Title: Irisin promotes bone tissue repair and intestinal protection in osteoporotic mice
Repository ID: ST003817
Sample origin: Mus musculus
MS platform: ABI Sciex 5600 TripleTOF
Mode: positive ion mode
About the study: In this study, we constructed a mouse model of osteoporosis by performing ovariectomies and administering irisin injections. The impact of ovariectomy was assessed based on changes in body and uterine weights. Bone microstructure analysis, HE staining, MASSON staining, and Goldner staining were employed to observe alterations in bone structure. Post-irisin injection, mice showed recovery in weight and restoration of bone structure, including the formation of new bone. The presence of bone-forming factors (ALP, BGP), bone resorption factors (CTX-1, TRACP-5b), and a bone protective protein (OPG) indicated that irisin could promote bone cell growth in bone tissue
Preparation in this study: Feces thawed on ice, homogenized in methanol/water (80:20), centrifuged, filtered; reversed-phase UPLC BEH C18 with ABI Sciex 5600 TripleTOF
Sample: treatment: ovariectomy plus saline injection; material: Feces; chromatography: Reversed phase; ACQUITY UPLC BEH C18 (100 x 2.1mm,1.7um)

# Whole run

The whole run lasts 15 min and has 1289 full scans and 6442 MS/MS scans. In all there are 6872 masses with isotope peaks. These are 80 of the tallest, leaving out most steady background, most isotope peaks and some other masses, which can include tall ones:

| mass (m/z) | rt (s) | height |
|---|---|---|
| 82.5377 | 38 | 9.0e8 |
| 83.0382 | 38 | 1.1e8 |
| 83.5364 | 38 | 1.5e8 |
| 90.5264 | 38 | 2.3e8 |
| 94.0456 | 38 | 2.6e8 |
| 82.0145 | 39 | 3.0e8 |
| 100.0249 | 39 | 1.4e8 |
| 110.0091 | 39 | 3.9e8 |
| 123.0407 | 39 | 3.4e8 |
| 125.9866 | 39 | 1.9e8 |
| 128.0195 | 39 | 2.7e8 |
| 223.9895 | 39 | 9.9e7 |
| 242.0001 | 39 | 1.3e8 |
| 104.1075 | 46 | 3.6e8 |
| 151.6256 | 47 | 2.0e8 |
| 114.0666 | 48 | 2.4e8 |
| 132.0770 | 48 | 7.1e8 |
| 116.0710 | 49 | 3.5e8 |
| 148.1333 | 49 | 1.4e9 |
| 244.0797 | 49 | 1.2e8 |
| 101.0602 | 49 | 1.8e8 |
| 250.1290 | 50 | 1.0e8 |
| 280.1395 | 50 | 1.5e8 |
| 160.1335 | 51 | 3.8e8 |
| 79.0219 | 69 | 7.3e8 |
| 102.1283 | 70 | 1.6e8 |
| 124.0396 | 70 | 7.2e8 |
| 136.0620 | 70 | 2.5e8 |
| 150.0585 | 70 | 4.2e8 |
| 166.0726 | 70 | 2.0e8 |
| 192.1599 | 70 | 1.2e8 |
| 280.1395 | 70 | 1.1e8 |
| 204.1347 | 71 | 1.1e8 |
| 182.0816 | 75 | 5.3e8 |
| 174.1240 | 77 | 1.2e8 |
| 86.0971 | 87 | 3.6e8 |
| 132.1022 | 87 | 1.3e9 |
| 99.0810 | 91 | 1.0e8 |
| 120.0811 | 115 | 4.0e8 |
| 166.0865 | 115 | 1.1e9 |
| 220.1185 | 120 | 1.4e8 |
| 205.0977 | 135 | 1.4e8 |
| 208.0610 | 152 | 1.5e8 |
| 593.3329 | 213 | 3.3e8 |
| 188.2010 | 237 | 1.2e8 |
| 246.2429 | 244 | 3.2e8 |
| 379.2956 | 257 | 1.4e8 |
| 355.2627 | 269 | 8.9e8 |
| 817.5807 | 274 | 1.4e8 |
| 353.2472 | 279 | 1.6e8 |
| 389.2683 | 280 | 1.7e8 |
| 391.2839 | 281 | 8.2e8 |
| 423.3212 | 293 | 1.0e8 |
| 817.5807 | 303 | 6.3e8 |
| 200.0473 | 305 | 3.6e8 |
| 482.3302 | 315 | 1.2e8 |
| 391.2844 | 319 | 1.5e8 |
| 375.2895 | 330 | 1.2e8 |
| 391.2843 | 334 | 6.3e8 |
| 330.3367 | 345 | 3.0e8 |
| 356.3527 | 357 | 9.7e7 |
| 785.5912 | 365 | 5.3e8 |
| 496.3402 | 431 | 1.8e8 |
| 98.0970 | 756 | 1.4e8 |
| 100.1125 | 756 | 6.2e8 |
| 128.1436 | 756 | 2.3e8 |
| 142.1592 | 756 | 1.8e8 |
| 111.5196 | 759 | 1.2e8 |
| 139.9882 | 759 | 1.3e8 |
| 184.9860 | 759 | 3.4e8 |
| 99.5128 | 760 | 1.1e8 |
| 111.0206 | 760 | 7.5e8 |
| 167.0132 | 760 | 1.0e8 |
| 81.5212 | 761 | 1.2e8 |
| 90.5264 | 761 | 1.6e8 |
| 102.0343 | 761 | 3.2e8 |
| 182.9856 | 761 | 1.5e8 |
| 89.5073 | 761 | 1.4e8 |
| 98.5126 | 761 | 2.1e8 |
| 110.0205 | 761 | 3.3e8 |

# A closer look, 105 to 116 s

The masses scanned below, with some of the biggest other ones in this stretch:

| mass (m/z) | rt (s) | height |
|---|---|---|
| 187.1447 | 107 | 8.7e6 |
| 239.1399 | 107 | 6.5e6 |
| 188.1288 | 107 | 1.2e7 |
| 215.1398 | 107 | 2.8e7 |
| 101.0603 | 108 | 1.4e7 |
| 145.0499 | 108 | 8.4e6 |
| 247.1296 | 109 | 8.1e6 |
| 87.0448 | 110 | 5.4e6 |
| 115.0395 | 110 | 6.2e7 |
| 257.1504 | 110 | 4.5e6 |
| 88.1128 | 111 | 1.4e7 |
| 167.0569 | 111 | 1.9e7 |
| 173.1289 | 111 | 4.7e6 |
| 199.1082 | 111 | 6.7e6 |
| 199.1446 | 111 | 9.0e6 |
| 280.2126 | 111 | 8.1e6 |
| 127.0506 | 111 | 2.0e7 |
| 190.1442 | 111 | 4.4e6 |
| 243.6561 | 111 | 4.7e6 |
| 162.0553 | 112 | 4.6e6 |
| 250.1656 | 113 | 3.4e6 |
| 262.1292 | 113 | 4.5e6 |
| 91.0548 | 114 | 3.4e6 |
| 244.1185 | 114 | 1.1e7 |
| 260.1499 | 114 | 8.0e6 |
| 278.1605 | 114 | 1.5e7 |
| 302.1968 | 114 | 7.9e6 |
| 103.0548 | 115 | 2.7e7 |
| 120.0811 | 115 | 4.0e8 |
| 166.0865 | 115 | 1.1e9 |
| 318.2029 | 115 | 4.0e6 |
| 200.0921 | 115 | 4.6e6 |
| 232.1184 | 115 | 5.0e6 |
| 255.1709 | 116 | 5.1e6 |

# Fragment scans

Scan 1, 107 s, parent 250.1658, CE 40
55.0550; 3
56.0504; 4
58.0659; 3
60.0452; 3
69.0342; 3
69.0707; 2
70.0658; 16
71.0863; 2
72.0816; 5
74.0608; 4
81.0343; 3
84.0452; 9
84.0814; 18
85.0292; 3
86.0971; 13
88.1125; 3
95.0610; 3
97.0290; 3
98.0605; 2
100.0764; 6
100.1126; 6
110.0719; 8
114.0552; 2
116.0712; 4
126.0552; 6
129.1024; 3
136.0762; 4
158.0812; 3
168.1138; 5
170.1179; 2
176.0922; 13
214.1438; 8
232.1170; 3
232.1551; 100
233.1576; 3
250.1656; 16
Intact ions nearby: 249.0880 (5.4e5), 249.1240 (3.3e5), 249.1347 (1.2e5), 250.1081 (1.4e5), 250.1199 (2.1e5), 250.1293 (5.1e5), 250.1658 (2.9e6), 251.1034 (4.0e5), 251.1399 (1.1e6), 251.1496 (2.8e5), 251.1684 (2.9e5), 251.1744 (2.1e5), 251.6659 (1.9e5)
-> C11H24NO5+; most likely C11H23NO5 as [M+H]+. No structure assigned.
Peaks:
70.0658 C4H8N+
72.0816 C4H10N+
84.0452 C4H6NO+
84.0814 C5H10N+
86.0971 C5H12N+
100.0764 C5H10NO+
100.1126 C6H14N+
126.0552 C6H8NO2+
176.0922 C7H14NO4+ (loss of C4H10O)
214.1438 C11H20NO3+ (loss of 2 H2O)
232.1551 C11H22NO4+ (loss of H2O)
250.1656 C11H24NO5+ (precursor)

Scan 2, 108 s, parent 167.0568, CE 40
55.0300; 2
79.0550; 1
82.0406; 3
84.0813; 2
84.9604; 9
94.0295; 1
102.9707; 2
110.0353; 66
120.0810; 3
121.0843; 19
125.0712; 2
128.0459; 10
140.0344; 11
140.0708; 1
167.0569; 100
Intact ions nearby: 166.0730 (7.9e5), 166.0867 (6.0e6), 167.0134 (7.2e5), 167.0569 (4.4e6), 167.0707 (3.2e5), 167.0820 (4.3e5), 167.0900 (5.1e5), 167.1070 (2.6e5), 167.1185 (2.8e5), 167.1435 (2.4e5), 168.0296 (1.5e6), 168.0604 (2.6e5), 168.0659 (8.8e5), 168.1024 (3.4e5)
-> Likely 1-Methylxanthine, Cn1c(=O)[nH]c2nc[nH]c2c1=O (C6H6N4O2, [M+H]+).
Peaks:
82.0406 C3H4N3+ (loss of C3H3NO2)
110.0353 C4H4N3O+ (loss of C2H3NO)
128.0459 C4H6N3O2+ (loss of C2HN)
167.0569 C6H7N4O2+ (precursor)
Structure candidates for C6H6N4O2 [M+H]+, most likely first:
1-Methylxanthine, Cn1c(=O)[nH]c2nc[nH]c2c1=O (70%)
3-imino-5-methylpyrrolo[3,4-c]pyrazole-4,6-diol, Cn1c(O)c2c(c1O)C(=N)N=N2 (6%)
other (24%)

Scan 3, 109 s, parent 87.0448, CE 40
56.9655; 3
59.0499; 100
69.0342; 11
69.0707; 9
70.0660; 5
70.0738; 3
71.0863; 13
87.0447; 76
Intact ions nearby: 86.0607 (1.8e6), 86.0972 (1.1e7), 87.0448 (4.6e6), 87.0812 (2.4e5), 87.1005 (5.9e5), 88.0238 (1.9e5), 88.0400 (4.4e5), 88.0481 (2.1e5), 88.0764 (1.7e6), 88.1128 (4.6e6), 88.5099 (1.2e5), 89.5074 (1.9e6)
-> The ion is C4H7O2+.
Peaks:
59.0499 C3H7O+ (loss of CO)
69.0342 C4H5O+ (loss of H2O)
87.0447 C4H7O2+ (precursor)
Structure candidates for C4H6O2 [M+H]+, most likely first:
CC(=O)C(C)=O (14%)
2-methoxycyclopropan-1-one, COC1CC1=O (7%)
3,3-dimethyloxiran-2-one, CC1(C)OC1=O (7%)
3-methoxyprop-1-yn-1-ol, COCC#CO (6%)
2-ethoxyethynol, CCOC#CO (4%)
other (62%)

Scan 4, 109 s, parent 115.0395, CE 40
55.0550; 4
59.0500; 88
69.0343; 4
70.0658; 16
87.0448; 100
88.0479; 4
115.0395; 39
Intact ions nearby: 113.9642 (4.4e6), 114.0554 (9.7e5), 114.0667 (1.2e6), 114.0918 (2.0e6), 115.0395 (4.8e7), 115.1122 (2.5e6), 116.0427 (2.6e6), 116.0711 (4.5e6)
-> Neutral losses: CO to 87.0448. By mass alone: 87.0448 C4H7O2+, 59.0500 C3H7O+. Formula: undetermined. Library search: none.

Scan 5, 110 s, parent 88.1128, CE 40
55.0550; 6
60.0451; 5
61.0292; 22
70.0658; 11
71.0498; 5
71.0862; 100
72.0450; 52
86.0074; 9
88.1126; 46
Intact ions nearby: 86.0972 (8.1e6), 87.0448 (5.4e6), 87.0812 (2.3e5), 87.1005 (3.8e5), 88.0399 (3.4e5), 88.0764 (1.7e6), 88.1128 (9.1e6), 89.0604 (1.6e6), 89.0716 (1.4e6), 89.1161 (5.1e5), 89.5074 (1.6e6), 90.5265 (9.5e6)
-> Ion formula probably C5H14N+.
Peaks:
71.0862 C5H11+ (loss of NH3)
88.1126 C5H14N+ (precursor)

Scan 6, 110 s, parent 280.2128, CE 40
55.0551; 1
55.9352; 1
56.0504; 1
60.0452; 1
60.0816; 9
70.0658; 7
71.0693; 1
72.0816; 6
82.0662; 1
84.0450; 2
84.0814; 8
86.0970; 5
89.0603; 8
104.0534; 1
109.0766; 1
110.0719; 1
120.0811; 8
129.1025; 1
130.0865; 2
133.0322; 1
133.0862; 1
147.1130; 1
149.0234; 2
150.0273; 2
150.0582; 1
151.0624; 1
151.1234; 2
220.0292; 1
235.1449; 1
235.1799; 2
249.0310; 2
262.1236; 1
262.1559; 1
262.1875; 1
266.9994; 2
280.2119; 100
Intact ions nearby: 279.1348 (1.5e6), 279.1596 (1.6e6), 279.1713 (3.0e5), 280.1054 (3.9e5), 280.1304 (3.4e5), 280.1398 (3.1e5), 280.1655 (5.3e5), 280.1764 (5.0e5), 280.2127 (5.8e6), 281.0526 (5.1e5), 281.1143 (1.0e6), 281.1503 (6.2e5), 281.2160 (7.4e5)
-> Ranked ion formulas (unconfirmed): C13H30NO5+, score 0.61. Under C13H30NO5+: assigned ions: 133.0862 C6H13O3+, 130.0865 C6H12NO2+, 120.0811 C8H10N+, 89.0603 C4H9O2+, 86.0970 C5H12N+, 84.0814 C5H10N+, 84.0450 C4H6NO+, 82.0662 C5H8N+, 72.0816 C4H10N+, 70.0658 C4H8N+, 60.0816 C3H10N+, 60.0452 C2H6NO+, 56.0504 C3H6N+, 55.0551 C4H7+. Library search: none.

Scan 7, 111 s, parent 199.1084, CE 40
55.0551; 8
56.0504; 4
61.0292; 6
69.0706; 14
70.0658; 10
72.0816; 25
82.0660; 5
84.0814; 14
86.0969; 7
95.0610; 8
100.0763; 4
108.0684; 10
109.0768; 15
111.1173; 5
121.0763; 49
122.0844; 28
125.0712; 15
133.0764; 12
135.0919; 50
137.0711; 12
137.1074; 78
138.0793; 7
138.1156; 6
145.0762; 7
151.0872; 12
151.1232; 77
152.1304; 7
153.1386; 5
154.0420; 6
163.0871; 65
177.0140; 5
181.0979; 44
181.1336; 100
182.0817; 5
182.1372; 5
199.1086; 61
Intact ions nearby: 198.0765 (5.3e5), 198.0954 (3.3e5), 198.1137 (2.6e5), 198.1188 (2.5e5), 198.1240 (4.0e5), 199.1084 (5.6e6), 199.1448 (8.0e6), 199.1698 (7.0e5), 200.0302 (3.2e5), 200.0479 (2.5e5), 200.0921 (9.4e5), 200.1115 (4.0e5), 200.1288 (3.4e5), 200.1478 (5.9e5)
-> C9H15N2O3+; most likely C9H14N2O3 as [M+H]+. No structure assigned. The spectrum may be mixed.
Peaks:
55.0551 C4H7+
56.0504 C3H6N+
61.0292 C2H5O2+
69.0706 C5H9+
70.0658 C4H8N+
72.0816 C4H10N+
82.0660 C5H8N+
84.0814 C5H10N+
86.0969 C5H12N+
95.0610 C5H7N2+
109.0768 C6H9N2+ (loss of C3H6O3)
111.1173 C8H15+ (loss of CN2O3)
121.0763 C7H9N2+ (loss of C2H6O3)
122.0844 C7H10N2+•
125.0712 C6H9N2O+ (loss of C3H6O2)
133.0764 C8H9N2+
135.0919 C8H11N2+ (loss of CH2O2 + H2O)
137.0711 C7H9N2O+ (loss of C2H6O2)
137.1074 C8H13N2+ (loss of CH2O3)
145.0762 C9H9N2+ (loss of 3 H2O)
151.0872 C8H11N2O+ (loss of CH4O2)
163.0871 C9H11N2O+ (loss of 2 H2O)
181.0979 C9H13N2O2+ (loss of H2O)
182.0817 C9H12NO3+ (loss of NH3)
199.1086 C9H15N2O3+ (precursor)
Structure candidates for C9H14N2O3 [M+H]+, most likely first:
2-Methyl-3-(2',3',4'-trihydroxybutyl)pyrazine, Cc1nccnc1CC(O)C(O)CO (33%)
4-(6-methylpyrazin-2-yl)butane-1,2,3-triol, Cc1cncc(CC(O)C(O)CO)n1 (4%)
other (63%)

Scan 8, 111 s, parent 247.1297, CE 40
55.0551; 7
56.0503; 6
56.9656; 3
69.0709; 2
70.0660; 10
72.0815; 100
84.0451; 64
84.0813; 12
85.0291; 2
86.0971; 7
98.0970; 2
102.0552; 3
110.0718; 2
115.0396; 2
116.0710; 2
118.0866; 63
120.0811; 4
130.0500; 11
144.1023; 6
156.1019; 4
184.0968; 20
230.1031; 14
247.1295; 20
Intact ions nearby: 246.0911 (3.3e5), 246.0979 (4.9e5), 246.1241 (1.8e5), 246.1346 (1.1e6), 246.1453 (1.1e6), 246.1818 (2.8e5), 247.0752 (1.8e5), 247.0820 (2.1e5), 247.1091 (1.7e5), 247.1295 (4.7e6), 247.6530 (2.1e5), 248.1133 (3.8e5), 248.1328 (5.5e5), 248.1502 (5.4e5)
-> Tentatively gamma-glutamylvaline, CC(C)C(NC(=O)CCC(N)C(=O)O)C(=O)O (C10H18N2O5, [M+H]+).
Peaks:
55.0551 C4H7+
56.0503 C3H6N+
70.0660 C4H8N+
72.0815 C4H10N+
84.0451 C4H6NO+
84.0813 C5H10N+
86.0971 C5H12N+
118.0866 C5H12NO2+
130.0500 C5H8NO3+
144.1023 C7H14NO2+
156.1019 C8H14NO2+ (loss of C2H5NO3)
184.0968 C9H14NO3+ (loss of CH5NO2)
230.1031 C10H16NO5+ (loss of NH3)
247.1295 C10H19N2O5+ (precursor)
Structure candidates for C10H18N2O5 [M+H]+, most likely first:
gamma-glutamylvaline, CC(C)C(NC(=O)CCC(N)C(=O)O)C(=O)O (70%)
2-amino-5-[[(1S)-1-carboxybutyl]amino]-5-oxopentanoic acid, CCCC(NC(=O)CCC(N)C(=O)O)C(=O)O (4%)
other (26%)

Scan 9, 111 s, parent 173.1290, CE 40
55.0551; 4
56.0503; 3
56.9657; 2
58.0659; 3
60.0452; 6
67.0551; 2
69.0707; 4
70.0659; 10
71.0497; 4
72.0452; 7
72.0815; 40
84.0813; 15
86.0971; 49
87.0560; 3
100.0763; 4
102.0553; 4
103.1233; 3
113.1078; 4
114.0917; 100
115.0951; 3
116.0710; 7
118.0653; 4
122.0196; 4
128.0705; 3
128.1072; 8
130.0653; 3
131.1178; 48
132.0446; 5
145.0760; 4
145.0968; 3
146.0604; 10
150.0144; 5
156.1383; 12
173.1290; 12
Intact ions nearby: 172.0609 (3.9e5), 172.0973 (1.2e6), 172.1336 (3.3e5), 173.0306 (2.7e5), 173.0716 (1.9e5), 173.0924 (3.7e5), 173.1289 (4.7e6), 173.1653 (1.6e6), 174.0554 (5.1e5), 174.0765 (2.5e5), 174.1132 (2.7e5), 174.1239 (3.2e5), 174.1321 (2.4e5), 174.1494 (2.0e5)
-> The ion is C8H17N2O2+. Likely class: Carboxylic acids and derivatives.
Peaks:
60.0452 C2H6NO+
70.0659 C4H8N+
71.0497 C4H7O+
72.0452 C3H6NO+
72.0815 C4H10N+
84.0813 C5H10N+ (loss of C3H7NO2)
86.0971 C5H12N+ (loss of C3H5NO2)
102.0553 C4H8NO2+ (loss of C4H9N)
114.0917 C6H12NO+ (loss of C2H5NO)
116.0710 C5H10NO2+ (loss of C3H7N)
128.1072 C7H14NO+ (loss of CH3NO)
131.1178 C6H15N2O+ (loss of C2H2O)
173.1290 C8H17N2O2+ (precursor)

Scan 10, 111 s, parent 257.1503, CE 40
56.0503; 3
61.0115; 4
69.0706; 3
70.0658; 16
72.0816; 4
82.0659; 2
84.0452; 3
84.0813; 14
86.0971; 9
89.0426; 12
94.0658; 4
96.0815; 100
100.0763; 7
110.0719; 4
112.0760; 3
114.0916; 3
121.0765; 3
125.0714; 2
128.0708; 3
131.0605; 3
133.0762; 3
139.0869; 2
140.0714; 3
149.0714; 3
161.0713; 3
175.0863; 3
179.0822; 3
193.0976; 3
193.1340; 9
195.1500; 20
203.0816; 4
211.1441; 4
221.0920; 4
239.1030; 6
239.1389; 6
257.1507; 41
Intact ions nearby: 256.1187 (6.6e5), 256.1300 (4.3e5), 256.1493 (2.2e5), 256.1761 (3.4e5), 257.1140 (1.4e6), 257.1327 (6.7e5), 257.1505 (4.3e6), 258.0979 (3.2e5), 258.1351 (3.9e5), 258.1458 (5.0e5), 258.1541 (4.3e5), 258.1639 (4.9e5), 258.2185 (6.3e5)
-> Ion formula probably C12H21N2O4+.
Peaks:
70.0658 C4H8N+
72.0816 C4H10N+
84.0813 C5H10N+
86.0971 C5H12N+
94.0658 C6H8N+
96.0815 C6H10N+
100.0763 C5H10NO+
193.1340 C11H17N2O+ (loss of CH2O2 + H2O)
195.1500 C11H19N2O+ (loss of CH2O3)
211.1441 C11H19N2O2+ (loss of CH2O2)
239.1389 C12H19N2O3+ (loss of H2O)
257.1507 C12H21N2O4+ (precursor)

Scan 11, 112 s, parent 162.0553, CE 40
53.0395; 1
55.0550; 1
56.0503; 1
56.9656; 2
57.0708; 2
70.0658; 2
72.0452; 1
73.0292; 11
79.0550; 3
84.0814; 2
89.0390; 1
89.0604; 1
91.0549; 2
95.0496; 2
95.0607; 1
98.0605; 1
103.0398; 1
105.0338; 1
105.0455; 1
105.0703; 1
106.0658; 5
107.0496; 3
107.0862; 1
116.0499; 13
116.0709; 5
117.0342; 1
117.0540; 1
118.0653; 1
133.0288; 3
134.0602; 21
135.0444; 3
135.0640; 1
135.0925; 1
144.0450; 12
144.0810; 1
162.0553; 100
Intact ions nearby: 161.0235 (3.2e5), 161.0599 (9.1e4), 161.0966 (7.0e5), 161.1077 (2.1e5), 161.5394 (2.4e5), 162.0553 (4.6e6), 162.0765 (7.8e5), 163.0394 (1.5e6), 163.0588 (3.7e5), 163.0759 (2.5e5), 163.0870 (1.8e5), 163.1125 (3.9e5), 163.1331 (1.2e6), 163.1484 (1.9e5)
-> C9H8NO2+; most likely C9H7NO2 as [M+H]+. No structure assigned.
Peaks:
53.0395 C4H5+
73.0292 C3H5O2+ (loss of C6H3N)
79.0550 C6H7+ (loss of C3HNO2)
89.0390 C7H5+ (loss of C2H3NO2)
91.0549 C7H7+ (loss of C2HNO2)
95.0496 C6H7O+ (loss of C3HNO)
106.0658 C7H8N+ (loss of C2O2)
107.0496 C7H7O+ (loss of C2HNO)
116.0499 C8H6N+ (loss of CH2O2)
133.0288 C8H5O2+ (loss of CH3N)
134.0602 C8H8NO+ (loss of CO)
135.0444 C8H7O2+ (loss of HCN)
144.0450 C9H6NO+ (loss of H2O)
162.0553 C9H8NO2+ (precursor)

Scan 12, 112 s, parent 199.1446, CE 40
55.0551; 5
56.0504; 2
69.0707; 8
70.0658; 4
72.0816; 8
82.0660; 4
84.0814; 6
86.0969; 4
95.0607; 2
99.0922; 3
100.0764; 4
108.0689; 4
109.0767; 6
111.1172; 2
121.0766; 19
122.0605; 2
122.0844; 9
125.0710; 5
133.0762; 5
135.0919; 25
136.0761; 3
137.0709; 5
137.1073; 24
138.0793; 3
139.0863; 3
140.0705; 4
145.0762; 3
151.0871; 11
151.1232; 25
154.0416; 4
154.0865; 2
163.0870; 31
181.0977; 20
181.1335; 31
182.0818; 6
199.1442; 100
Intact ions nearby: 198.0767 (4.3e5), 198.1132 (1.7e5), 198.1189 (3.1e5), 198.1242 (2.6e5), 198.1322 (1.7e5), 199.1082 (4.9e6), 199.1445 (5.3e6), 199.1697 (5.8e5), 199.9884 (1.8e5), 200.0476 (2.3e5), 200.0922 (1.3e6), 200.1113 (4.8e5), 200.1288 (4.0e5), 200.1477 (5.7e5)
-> C10H19N2O2+; most likely C10H18N2O2 as [M+H]+. No structure assigned. This scan alone may not settle the call. The spectrum may be mixed.
Peaks:
55.0551 C4H7+
56.0504 C3H6N+
69.0707 C5H9+
70.0658 C4H8N+
72.0816 C4H10N+
82.0660 C5H8N+
84.0814 C5H10N+
86.0969 C5H12N+
95.0607 C5H7N2+
99.0922 C5H11N2+
100.0764 C5H10NO+ (loss of C5H9NO)
108.0689 C6H8N2+•
109.0767 C6H9N2+ (loss of C4H10O2)
111.1172 C8H15+ (loss of C2H4N2O2)
121.0766 C7H9N2+
122.0605 C7H8NO+
122.0844 C7H10N2+•
125.0710 C6H9N2O+ (loss of C4H10O)
133.0762 C8H9N2+
135.0919 C8H11N2+
136.0761 C8H10NO+
137.0709 C7H9N2O+
137.1073 C8H13N2+ (loss of C2H6O2)
139.0863 C7H11N2O+ (loss of C3H8O)
140.0705 C7H10NO2+ (loss of C3H9N)
151.0871 C8H11N2O+
151.1232 C9H15N2+ (loss of CH4O2)
154.0865 C8H12NO2+ (loss of C2H7N)
181.1335 C10H17N2O+ (loss of H2O)
199.1442 C10H19N2O2+ (precursor)

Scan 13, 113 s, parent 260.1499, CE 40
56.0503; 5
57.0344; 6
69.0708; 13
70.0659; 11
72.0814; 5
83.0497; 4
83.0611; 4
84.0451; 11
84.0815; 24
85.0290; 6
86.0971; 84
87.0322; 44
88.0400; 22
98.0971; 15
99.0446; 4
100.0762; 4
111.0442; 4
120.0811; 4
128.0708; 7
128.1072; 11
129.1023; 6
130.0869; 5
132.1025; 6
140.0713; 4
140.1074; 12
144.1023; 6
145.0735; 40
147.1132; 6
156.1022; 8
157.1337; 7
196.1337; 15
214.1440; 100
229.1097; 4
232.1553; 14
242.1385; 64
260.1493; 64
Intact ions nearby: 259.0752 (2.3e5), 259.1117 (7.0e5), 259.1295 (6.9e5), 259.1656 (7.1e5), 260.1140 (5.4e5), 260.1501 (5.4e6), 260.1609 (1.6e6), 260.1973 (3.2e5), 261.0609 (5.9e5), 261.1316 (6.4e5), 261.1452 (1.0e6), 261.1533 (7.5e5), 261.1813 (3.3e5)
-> The ion is C12H22NO5+. Likely class: Carboxylic acids and derivatives.
Peaks:
56.0503 C3H6N+
57.0344 C3H5O+
69.0708 C5H9+
70.0659 C4H8N+
72.0814 C4H10N+
83.0497 C5H7O+
84.0451 C4H6NO+
84.0815 C5H10N+
85.0290 C4H5O2+
86.0971 C5H12N+
88.0400 C3H6NO2+
98.0971 C6H12N+
111.0442 C6H7O2+
120.0811 C8H10N+
128.0708 C6H10NO2+
128.1072 C7H14NO+
130.0869 C6H12NO2+
132.1025 C6H14NO2+
140.0713 C7H10NO2+
140.1074 C8H14NO+
144.1023 C7H14NO2+
156.1022 C8H14NO2+
196.1337 C11H18NO2+ (loss of CH2O2 + H2O)
214.1440 C11H20NO3+ (loss of CH2O2)
232.1553 C11H22NO4+ (loss of CO)
242.1385 C12H20NO4+ (loss of H2O)
260.1493 C12H22NO5+ (precursor)

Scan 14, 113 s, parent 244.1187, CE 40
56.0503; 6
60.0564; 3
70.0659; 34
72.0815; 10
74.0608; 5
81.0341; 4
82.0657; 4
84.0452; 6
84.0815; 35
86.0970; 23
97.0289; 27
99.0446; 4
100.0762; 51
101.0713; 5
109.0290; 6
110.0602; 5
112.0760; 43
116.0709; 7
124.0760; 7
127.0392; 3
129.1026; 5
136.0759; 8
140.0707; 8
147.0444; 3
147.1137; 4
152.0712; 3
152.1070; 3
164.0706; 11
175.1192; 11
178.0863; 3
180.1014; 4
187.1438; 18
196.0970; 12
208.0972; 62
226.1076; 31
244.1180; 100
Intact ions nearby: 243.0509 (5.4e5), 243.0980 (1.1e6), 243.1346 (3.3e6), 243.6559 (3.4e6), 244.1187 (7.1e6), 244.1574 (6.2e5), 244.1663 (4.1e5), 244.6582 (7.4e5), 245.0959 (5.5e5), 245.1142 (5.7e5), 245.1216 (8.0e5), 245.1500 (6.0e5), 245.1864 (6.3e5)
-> The ion is C11H18NO5+.
Peaks:
56.0503 C3H6N+
70.0659 C4H8N+
72.0815 C4H10N+
74.0608 C3H8NO+
81.0341 C5H5O+
82.0657 C5H8N+
84.0452 C4H6NO+
84.0815 C5H10N+
86.0970 C5H12N+
97.0289 C5H5O2+
99.0446 C5H7O2+
100.0762 C5H10NO+
109.0290 C6H5O2+
110.0602 C6H8NO+
112.0760 C6H10NO+
116.0709 C5H10NO2+
124.0760 C7H10NO+
127.0392 C6H7O3+
136.0759 C8H10NO+
140.0707 C7H10NO2+
147.0444 C9H7O2+
152.0712 C8H10NO2+ (loss of C3H8O3)
152.1070 C9H14NO+ (loss of C2H4O4)
164.0706 C9H10NO2+
178.0863 C10H12NO2+
196.0970 C10H14NO3+ (loss of CH4O2)
208.0972 C11H14NO3+ (loss of 2 H2O)
226.1076 C11H16NO4+ (loss of H2O)
244.1180 C11H18NO5+ (precursor)
Structure candidates for C11H19NO6 [M+H-H2O]+, most likely first:
O=C1CCCCN1CC1(O)OC(CO)C(O)C1O (in silico) (9%)
O=C1CCCCN1CC1(O)OCC(O)C(O)C1O (in silico) (4%)
other (87%)

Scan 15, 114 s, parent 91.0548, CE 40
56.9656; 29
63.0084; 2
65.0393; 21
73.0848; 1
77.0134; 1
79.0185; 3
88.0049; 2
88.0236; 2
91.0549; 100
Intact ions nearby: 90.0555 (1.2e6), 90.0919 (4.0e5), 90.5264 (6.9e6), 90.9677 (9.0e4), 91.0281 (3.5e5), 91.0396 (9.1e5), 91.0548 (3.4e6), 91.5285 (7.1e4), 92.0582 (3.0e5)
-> The ion is C7H7+. Possibly formed in the source. The spectrum may be mixed.

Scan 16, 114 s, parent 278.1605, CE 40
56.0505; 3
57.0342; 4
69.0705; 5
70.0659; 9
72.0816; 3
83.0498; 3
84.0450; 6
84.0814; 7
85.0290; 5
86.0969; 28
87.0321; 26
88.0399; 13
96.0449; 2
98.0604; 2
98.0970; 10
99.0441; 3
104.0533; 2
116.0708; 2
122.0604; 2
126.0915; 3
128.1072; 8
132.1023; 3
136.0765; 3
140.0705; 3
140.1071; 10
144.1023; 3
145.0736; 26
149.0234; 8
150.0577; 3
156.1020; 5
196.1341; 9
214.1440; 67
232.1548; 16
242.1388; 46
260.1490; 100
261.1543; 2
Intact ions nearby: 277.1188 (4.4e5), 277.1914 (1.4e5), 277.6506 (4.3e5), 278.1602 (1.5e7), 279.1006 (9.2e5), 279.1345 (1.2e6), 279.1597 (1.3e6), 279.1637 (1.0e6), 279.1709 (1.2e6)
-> C12H24NO6+; most likely C12H23NO6 as [M+H]+. No structure assigned.
Peaks:
69.0705 C5H9+
70.0659 C4H8N+
84.0450 C4H6NO+
84.0814 C5H10N+
85.0290 C4H5O2+
86.0969 C5H12N+
88.0399 C3H6NO2+
98.0970 C6H12N+
128.1072 C7H14NO+
140.1071 C8H14NO+
149.0234 C8H5O3+
156.1020 C8H14NO2+
196.1341 C11H18NO2+
214.1440 C11H20NO3+ (loss of CH2O2 + H2O)
232.1548 C11H22NO4+ (loss of CH2O2)
242.1388 C12H20NO4+ (loss of 2 H2O)
260.1490 C12H22NO5+ (loss of H2O)

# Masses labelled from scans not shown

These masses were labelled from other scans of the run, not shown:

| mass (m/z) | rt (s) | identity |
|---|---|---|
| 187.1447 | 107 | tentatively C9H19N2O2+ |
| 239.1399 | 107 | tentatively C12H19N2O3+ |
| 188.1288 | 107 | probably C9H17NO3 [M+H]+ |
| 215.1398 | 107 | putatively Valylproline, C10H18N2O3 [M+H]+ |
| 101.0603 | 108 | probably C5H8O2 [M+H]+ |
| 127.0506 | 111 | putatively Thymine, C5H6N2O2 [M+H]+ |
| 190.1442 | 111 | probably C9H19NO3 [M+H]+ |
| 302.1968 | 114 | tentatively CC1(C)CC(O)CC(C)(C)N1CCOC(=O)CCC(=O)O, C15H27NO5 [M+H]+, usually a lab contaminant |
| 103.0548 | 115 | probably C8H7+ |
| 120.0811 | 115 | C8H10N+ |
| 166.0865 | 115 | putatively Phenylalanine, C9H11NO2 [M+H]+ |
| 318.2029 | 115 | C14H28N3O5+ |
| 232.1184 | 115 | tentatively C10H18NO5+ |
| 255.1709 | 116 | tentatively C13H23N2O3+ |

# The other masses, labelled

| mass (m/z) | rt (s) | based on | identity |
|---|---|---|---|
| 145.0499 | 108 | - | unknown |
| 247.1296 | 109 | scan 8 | tentatively gamma-glutamylvaline, C10H18N2O5 [M+H]+ |
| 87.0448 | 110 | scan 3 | C4H7O2+ |
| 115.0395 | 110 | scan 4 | unknown |
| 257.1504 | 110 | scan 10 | tentatively C12H21N2O4+ |
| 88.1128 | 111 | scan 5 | tentatively C5H14N+ |
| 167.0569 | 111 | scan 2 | likely 1-Methylxanthine, C6H6N4O2 [M+H]+ |
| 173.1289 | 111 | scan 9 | C8H17N2O2+ |
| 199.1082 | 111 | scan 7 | probably C9H14N2O3 [M+H]+ (the spectrum may be mixed) |
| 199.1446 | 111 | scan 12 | probably C10H18N2O2 [M+H]+ (the spectrum may be mixed) |
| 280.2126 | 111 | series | probably a PEG-type polymer or detergent, one of a series 44.026 Da apart in neutral mass |
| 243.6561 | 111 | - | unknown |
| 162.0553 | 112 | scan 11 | probably C9H7NO2 [M+H]+ |
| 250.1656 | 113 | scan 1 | probably C11H23NO5 [M+H]+ |
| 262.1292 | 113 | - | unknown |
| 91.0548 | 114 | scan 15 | probably C7H7+ (the spectrum may be mixed) |
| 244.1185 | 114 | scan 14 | C11H18NO5+ |
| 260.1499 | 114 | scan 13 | C12H22NO5+ |
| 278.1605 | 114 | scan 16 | probably C12H23NO6 [M+H]+ |
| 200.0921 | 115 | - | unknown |